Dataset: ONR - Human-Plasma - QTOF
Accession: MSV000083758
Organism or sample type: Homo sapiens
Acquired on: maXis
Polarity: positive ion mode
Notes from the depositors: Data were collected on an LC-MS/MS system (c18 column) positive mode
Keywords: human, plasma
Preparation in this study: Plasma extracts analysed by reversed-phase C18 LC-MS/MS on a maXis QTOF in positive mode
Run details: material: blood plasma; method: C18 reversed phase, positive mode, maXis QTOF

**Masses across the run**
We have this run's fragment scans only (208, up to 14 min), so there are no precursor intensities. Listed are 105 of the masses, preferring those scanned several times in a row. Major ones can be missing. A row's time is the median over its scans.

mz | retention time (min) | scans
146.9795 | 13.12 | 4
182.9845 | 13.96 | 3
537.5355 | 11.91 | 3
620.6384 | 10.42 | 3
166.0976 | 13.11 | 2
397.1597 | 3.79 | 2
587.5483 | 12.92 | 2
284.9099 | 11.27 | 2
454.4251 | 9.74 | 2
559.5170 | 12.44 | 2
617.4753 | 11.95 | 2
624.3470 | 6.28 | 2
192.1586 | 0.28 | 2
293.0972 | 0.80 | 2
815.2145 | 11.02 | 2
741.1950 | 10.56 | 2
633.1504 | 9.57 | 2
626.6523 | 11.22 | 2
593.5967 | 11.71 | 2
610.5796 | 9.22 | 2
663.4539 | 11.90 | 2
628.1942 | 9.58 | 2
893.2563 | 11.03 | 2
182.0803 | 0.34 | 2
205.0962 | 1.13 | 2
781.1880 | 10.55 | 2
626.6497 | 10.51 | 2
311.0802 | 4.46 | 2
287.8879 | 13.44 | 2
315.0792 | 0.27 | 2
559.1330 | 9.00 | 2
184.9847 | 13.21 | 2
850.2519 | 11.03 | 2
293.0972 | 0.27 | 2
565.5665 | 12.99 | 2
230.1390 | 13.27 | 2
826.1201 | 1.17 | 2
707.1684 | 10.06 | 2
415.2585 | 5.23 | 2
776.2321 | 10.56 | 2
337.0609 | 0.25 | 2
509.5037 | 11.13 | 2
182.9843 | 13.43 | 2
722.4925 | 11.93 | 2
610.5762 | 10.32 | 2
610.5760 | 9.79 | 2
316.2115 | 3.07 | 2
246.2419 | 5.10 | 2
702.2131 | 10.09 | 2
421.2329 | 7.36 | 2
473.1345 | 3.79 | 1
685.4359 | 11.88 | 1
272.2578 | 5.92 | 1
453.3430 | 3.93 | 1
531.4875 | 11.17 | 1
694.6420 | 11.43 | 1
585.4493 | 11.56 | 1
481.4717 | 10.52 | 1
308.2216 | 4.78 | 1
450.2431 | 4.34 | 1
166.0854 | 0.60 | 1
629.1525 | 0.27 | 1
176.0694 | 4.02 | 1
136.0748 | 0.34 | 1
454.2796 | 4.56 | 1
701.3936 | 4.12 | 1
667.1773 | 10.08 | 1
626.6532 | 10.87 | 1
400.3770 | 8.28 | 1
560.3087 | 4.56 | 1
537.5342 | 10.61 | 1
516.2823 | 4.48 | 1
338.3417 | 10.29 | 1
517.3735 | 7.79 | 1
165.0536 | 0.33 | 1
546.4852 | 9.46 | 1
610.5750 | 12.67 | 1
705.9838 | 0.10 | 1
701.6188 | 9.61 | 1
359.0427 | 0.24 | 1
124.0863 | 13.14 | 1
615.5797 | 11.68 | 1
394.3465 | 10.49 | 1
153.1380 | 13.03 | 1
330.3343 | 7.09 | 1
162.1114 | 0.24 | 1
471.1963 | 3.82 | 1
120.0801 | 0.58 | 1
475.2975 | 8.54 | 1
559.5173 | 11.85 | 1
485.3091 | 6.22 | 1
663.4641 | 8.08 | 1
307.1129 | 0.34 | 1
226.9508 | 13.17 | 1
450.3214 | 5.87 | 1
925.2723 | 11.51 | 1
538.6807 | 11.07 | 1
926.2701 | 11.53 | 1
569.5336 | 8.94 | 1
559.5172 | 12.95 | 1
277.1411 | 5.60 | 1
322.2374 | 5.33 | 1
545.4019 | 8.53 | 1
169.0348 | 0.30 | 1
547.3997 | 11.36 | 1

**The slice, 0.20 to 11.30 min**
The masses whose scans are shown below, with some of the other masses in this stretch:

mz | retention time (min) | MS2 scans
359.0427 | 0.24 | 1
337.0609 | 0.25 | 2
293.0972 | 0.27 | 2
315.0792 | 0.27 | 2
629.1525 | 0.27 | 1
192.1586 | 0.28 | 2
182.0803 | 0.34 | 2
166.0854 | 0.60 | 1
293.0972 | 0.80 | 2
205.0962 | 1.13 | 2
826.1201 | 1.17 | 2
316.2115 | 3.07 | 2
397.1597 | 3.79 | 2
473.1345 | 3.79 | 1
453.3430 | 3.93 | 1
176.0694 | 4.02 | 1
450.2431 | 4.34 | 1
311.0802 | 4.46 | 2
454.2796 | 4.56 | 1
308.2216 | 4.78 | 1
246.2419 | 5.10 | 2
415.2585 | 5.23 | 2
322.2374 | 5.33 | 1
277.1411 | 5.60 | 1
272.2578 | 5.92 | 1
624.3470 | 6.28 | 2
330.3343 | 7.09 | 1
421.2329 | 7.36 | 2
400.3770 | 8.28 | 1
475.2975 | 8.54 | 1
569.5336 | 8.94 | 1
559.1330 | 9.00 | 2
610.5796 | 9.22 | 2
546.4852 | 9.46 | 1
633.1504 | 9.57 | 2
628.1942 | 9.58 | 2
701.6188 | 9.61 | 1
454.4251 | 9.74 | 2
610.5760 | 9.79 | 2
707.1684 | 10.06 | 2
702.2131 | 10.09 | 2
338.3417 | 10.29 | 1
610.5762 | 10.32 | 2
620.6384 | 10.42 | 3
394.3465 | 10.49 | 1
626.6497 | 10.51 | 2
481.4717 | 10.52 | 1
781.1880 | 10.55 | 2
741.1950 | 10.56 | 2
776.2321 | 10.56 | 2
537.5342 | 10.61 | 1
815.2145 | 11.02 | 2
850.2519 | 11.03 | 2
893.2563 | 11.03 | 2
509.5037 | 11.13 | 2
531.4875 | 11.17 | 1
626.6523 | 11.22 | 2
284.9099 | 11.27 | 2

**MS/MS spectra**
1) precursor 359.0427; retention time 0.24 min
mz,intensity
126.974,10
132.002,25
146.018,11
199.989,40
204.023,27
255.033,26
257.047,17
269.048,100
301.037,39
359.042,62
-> Tentatively Uric acid, O=c1[nH]c(=O)c2[nH]c(O)nc2[nH]1 (C5H4N4O3, [2M+Na]+). This ion alone may not settle the call.
Annotated peaks:
  359.042 = C10H8N8NaO6+ precursor
  301.037 = C8H6N8NaO4+ loss of C2H2O2
  269.048 = C8H6N8NaO2+ loss of C2H2O4
  199.989 = C3H3N3NaO6+

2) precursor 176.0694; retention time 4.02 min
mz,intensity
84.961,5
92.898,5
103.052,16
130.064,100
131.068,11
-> Tentative formulas, best first: C10H10NO2+ 0.65. The first would be C10H9NO2 as [M+H]+. Losses from the precursor: CH2O2 to 130.064. By mass alone: 130.064 C9H8N+.

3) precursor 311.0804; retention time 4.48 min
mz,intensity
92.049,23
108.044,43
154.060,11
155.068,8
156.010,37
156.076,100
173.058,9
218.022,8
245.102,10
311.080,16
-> [M+H]+ of C12H14N4O4S, probably Sulfadimethoxine, COc1cc(NS(=O)(=O)c2ccc(N)cc2)nc(OC)n1. Class: Benzene and substituted derivatives.
Annotated peaks:
  311.080 = C12H15N4O4S+ precursor
  245.102 = C12H13N4O2+ loss of H2O2S
  218.022 = C6H8N3O4S+ (piece *S(=O)(=O)Nc1cc(OC)nc(OC)n1)
  156.076 = C6H10N3O2+ (piece *Nc1cc(OC)nc(OC)n1)
  156.010 = C6H6NO2S+ (piece *S(=O)(=O)c1ccc(N)cc1)
  154.060 = C6H8N3O2+ (piece *Nc1cc(OC)nc(OC)n1)
  108.044 = C6H6NO+
  92.049 = C6H6N+ (piece *c1ccc(N)cc1)
Ranked candidates for C12H14N4O4S [M+H]+:
  Sulfadimethoxine, COc1cc(NS(=O)(=O)c2ccc(N)cc2)nc(OC)n1: 79%
  sulphamoprine, COc1cc(OC)nc(NS(=O)(=O)c2ccc(N)cc2)n1: 9%
  Sulfadoxine, COc1ncnc(NS(=O)(=O)c2ccc(N)cc2)c1OC: 5%
  not listed: 7%

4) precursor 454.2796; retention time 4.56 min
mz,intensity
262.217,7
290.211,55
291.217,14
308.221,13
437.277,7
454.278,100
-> Likely formula C24H39NO7 ([M+H]+, ion C24H40NO7+).
Annotated peaks:
  454.278 = C24H40NO7+ precursor
  308.221 = C18H30NO3+
  290.211 = C18H28NO2+
  262.217 = C17H28NO+

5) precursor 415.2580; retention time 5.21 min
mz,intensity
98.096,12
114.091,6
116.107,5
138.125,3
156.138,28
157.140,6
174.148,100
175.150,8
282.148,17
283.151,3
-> Tentative formulas, best first: C21H39N2O4S+ 0.09. By mass alone: 98.096 C6H12N+.

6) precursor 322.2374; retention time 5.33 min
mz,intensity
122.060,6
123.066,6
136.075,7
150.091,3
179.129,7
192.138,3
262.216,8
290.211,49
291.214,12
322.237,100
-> [M+H]+ of C19H31NO3; a weak lead is methyl 12-(5-hydroxy-6-methyl-2-pyridinyl)dodecanoate, COC(=O)CCCCCCCCCCCc1ccc(O)c(C)n1 or something close to it.
Annotated peaks:
  322.237 = C19H32NO3+ precursor
  290.211 = C18H28NO2+ loss of CH4O
  262.216 = C17H28NO+ loss of C2H4O2
  192.138 = C12H18NO+
  150.091 = C9H12NO+
  136.075 = C8H10NO+
  122.060 = C7H8NO+
Ranked candidates for C19H31NO3 [M+H]+:
  methyl 12-(5-hydroxy-6-methyl-2-pyridinyl)dodecanoate, COC(=O)CCCCCCCCCCCc1ccc(O)c(C)n1: 27%
  not listed: 73%

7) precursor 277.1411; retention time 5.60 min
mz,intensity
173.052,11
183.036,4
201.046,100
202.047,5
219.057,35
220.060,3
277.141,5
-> Composition C14H22NaO4+; not identified further. This ion alone may not settle the call. Some main peaks are unassigned, so the spectrum may be mixed.

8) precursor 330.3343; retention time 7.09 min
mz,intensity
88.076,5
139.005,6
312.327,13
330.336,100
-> Ion formula probably C20H44NO2+.
Annotated peaks:
  330.336 = C20H44NO2+ precursor
  312.327 = C20H42NO+ loss of H2O
  88.076 = C4H10NO+
Ranked candidates:
  N,N-dimethyl-Safingol, CCCCCCCCCCCCCCCC(O)C(CO)N(C)C as [M+H]+: 8%
  eicosanoate, CCCCCCCCCCCCCCCCCCCC(=O)O as [M+NH4]+: 5%
  not listed: 87%

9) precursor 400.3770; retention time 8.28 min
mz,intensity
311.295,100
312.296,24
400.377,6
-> [M]+ of C24H50NO3; a weak lead is 2-hydroxyethyl-dimethyl-(2-octadecanoyloxyethyl)azanium, CCCCCCCCCCCCCCCCCC(=O)OCC[N+](C)(C)CCO or something close to it.
Annotated peaks:
  400.377 = C24H50NO3+ precursor
  311.295 = C20H39O2+ loss of C4H11NO

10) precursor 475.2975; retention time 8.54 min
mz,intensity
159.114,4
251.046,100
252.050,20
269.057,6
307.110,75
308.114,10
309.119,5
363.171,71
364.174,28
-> Likely formula C28H43O4P ([M+H]+, ion C28H44O4P+). Class: Organic phosphoric acids and derivatives.
Annotated peaks:
  363.171 = C20H28O4P+
  307.110 = C16H20O4P+

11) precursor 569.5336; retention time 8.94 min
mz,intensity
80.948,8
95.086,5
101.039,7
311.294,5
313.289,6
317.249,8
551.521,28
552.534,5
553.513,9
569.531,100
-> Tentative formulas, best first: C33H69N4O3+ 0.09. Losses from the precursor: H2O to 551.521. By mass alone: 101.039 C8H5+, 95.086 C7H11+.

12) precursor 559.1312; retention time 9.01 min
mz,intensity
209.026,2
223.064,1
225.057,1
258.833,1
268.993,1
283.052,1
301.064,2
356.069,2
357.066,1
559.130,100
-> Likely siloxane background ion. A better scan would help confirm this.

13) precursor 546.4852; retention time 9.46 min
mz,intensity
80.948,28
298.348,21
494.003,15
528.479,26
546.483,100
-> Ion formula probably C35H64NO3+. A better scan would help confirm this.

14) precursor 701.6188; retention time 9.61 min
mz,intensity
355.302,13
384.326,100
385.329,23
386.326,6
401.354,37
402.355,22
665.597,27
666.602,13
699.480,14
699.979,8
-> Ion formula probably C44H81N2O4+.
Annotated peaks:
  665.597 = C44H77N2O2+ loss of 2 H2O
  402.355 = C23H48NO4+
  386.326 = C22H44NO4+
  384.326 = C26H42NO+
Ranked candidates for C44H80N2O4 [M+H]+:
  CCCCCCC(O)CCCCCCCCCCC(=O)NCc1cccc(CNC(=O)CCCCCCCCCCC(O)CCCCCC)c1: 28%
  CCCCCCC(O)CCCCCCCCCCC(=O)NCc1ccc(CNC(=O)CCCCCCCCCCC(O)CCCCCC)cc1: 17%
  CCCCCCCC(O)CCCCCCCCCC(=O)NCc1cccc(CNC(=O)CCCCCCCCCC(O)CCCCCCC)c1: 3%
  not listed: 52%

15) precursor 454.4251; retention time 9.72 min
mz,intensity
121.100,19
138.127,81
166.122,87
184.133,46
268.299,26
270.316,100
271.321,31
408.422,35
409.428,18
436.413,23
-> [M+H]+ of C28H55NO3; a weak lead is 10-(octadecylamino)-10-oxodecanoic acid, CCCCCCCCCCCCCCCCCCNC(=O)CCCCCCCCC(=O)O or something close to it. Class: Fatty Acyls.
Annotated peaks:
  436.413 = C28H54NO2+ loss of H2O
  270.316 = C18H40N+
  268.299 = C18H38N+
  184.133 = C10H18NO2+
  166.122 = C10H16NO+
  138.127 = C9H16N+
  121.100 = C9H13+

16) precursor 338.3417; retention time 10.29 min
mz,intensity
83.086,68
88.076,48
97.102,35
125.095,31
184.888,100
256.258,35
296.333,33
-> Composition C22H44NO+; not identified further. A better scan would help confirm this.
Annotated peaks:
  125.095 = C8H13O+
  97.102 = C7H13+
  88.076 = C4H10NO+
  83.086 = C6H11+

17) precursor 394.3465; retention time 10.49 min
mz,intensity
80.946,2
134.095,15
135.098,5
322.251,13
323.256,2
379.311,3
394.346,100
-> Tentatively DODPA, CC(C)(C)CC(C)(C)c1ccc(Nc2ccc(C(C)(C)CC(C)(C)C)cc2)cc1 (C28H43N, [M+H]+). Class: Benzene and substituted derivatives.
Annotated peaks:
  394.346 = C28H44N+ precursor
  322.251 = C23H32N+ loss of C5H12
  134.095 = C9H12N+
Ranked candidates for C28H43N [M+H]+:
  DODPA, CC(C)(C)CC(C)(C)c1ccc(Nc2ccc(C(C)(C)CC(C)(C)C)cc2)cc1: 69%
  CCCCCC(C)(C)c1ccc(Nc2ccc(C(C)(C)CCCCC)cc2)cc1: 12%
  CCC(C)(C)C(C)(C)c1ccc(Nc2ccc(C(C)(C)C(C)(C)CC)cc2)cc1: 4%
  not listed: 15%

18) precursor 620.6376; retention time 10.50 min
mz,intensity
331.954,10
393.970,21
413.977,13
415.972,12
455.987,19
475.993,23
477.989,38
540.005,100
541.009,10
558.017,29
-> Likely inorganic or metal-containing ion. A better scan would help confirm this.

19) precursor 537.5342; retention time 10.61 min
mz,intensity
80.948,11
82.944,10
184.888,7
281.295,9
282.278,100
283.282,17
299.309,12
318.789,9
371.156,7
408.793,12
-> Likely formula C34H68N2O2 ([M+H]+, ion C34H69N2O2+). A better scan would help confirm this.
Annotated peaks:
  282.278 = C18H36NO+
  281.295 = C18H37N2+
Ranked candidates for C34H68N2O2 [M+H]+:
  N-[2-(hexadecanoylamino)ethyl]hexadecanamide, CCCCCCCCCCCCCCCC(=O)NCCNC(=O)CCCCCCCCCCCCCCC: 29%
  2-hexyl-N-[2-(2-hexyldecanoylamino)ethyl]decanamide, CCCCCCCCC(CCCCCC)C(=O)NCCNC(=O)C(CCCCCC)CCCCCCCC: 3%
  not listed: 68%

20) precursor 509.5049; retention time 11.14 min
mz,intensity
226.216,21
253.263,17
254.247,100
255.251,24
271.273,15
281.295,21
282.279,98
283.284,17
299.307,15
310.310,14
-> [M+H]+ of C32H64N2O2; a weak lead is N-[2-(tetradecanoylamino)ethyl]hexadecanamide, CCCCCCCCCCCCCCCC(=O)NCCNC(=O)CCCCCCCCCCCCC or something close to it. Class: Fatty Acyls.
Annotated peaks:
  310.310 = C20H40NO+
  282.279 = C18H36NO+
  281.295 = C18H37N2+
  271.273 = C16H35N2O+
  254.247 = C16H32NO+
  253.263 = C16H33N2+
  226.216 = C14H28NO+

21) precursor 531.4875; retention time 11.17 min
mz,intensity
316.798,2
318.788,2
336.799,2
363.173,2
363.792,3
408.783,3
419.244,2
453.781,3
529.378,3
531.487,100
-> Appears at about the same time as scan 20, and the two masses fit one molecule, C32H64N2O2, as [M+H]+ there and [M+Na]+ here. So this ion is probably C32H64N2NaO2+.

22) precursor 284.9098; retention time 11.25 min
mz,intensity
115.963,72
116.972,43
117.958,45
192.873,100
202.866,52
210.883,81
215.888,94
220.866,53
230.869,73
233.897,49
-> Likely inorganic or metal-containing ion.

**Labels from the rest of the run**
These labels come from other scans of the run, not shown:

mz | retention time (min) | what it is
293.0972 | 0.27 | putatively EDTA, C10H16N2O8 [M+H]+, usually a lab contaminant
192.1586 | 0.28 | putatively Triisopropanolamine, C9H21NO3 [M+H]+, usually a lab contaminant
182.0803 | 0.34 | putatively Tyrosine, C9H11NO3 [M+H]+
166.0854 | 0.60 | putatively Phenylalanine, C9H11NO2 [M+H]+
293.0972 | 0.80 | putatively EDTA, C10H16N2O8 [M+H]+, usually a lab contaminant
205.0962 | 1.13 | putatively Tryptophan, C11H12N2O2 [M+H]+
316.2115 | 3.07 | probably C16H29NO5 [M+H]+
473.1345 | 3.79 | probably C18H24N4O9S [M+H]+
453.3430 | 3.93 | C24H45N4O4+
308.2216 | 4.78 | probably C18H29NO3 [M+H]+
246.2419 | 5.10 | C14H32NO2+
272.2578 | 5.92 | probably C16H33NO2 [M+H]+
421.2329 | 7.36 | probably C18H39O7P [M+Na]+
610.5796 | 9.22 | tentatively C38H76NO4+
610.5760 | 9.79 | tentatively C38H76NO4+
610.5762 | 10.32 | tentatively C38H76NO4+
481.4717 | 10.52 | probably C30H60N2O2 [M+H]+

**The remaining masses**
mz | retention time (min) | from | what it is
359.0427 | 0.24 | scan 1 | tentatively Uric acid, C5H4N4O3 [2M+Na]+
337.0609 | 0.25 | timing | probably [M+2Na-H]+ of the molecule that gives 293.0972 (putatively EDTA), usually a lab contaminant
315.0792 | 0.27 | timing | probably [M+Na]+ of the molecule that gives 293.0972 (putatively EDTA), usually a lab contaminant
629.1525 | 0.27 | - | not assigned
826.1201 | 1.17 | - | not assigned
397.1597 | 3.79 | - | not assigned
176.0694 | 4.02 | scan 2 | not assigned
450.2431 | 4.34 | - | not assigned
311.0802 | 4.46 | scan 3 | likely Sulfadimethoxine, C12H14N4O4S [M+H]+, often an added standard
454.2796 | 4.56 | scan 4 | probably C24H39NO7 [M+H]+
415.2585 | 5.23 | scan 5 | not assigned
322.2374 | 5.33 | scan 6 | tentatively methyl 12-(5-hydroxy-6-methyl-2-pyridinyl)dodecanoate or an isomer, C19H31NO3 [M+H]+
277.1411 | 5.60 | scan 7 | probably C14H22NaO4+ (the spectrum may be mixed)
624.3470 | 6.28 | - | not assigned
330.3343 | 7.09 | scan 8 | tentatively C20H44NO2+
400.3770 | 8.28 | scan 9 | tentatively 2-hydroxyethyl-dimethyl-(2-octadecanoyloxyethyl)azanium or an isomer, C24H50NO3 [M]+, usually a lab contaminant
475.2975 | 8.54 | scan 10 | probably C28H43O4P [M+H]+
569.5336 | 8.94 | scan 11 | not assigned
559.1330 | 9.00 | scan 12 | probably a siloxane background ion
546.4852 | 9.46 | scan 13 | tentatively C35H64NO3+
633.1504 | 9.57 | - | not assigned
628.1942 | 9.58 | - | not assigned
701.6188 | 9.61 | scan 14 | tentatively C44H81N2O4+
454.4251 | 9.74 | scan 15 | tentatively 10-(octadecylamino)-10-oxodecanoic acid or an isomer, C28H55NO3 [M+H]+, usually a lab contaminant
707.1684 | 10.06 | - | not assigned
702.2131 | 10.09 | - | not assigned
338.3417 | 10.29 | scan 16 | probably C22H44NO+
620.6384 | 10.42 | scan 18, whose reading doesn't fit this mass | not assigned
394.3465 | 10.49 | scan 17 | tentatively DODPA, C28H43N [M+H]+, usually a lab contaminant
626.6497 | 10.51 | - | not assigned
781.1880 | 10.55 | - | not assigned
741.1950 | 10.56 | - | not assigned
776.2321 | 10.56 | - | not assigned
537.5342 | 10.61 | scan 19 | probably C34H68N2O2 [M+H]+
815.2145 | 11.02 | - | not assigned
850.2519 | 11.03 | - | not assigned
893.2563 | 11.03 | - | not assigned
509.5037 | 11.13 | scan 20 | tentatively N-[2-(tetradecanoylamino)ethyl]hexadecanamide or an isomer, C32H64N2O2 [M+H]+, usually a lab contaminant
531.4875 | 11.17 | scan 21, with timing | probably [M+Na]+ of the molecule that gives 509.5037 (C32H64N2O2), usually a lab contaminant
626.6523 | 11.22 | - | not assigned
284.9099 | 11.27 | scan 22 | probably an inorganic or metal-containing ion

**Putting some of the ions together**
- At 0.27 min, 3 masses probably come from one molecule, putatively EDTA (C10H16N2O8), usually a lab contaminant: 293.0972 [M+H]+, 315.0792 [M+Na]+ and 337.0609 [M+2Na-H]+.
- At 11.13 min, 2 masses probably come from one molecule, tentatively N-[2-(tetradecanoylamino)ethyl]hexadecanamide or an isomer (C32H64N2O2), usually a lab contaminant: 509.5037 [M+H]+ and 531.4875 [M+Na]+.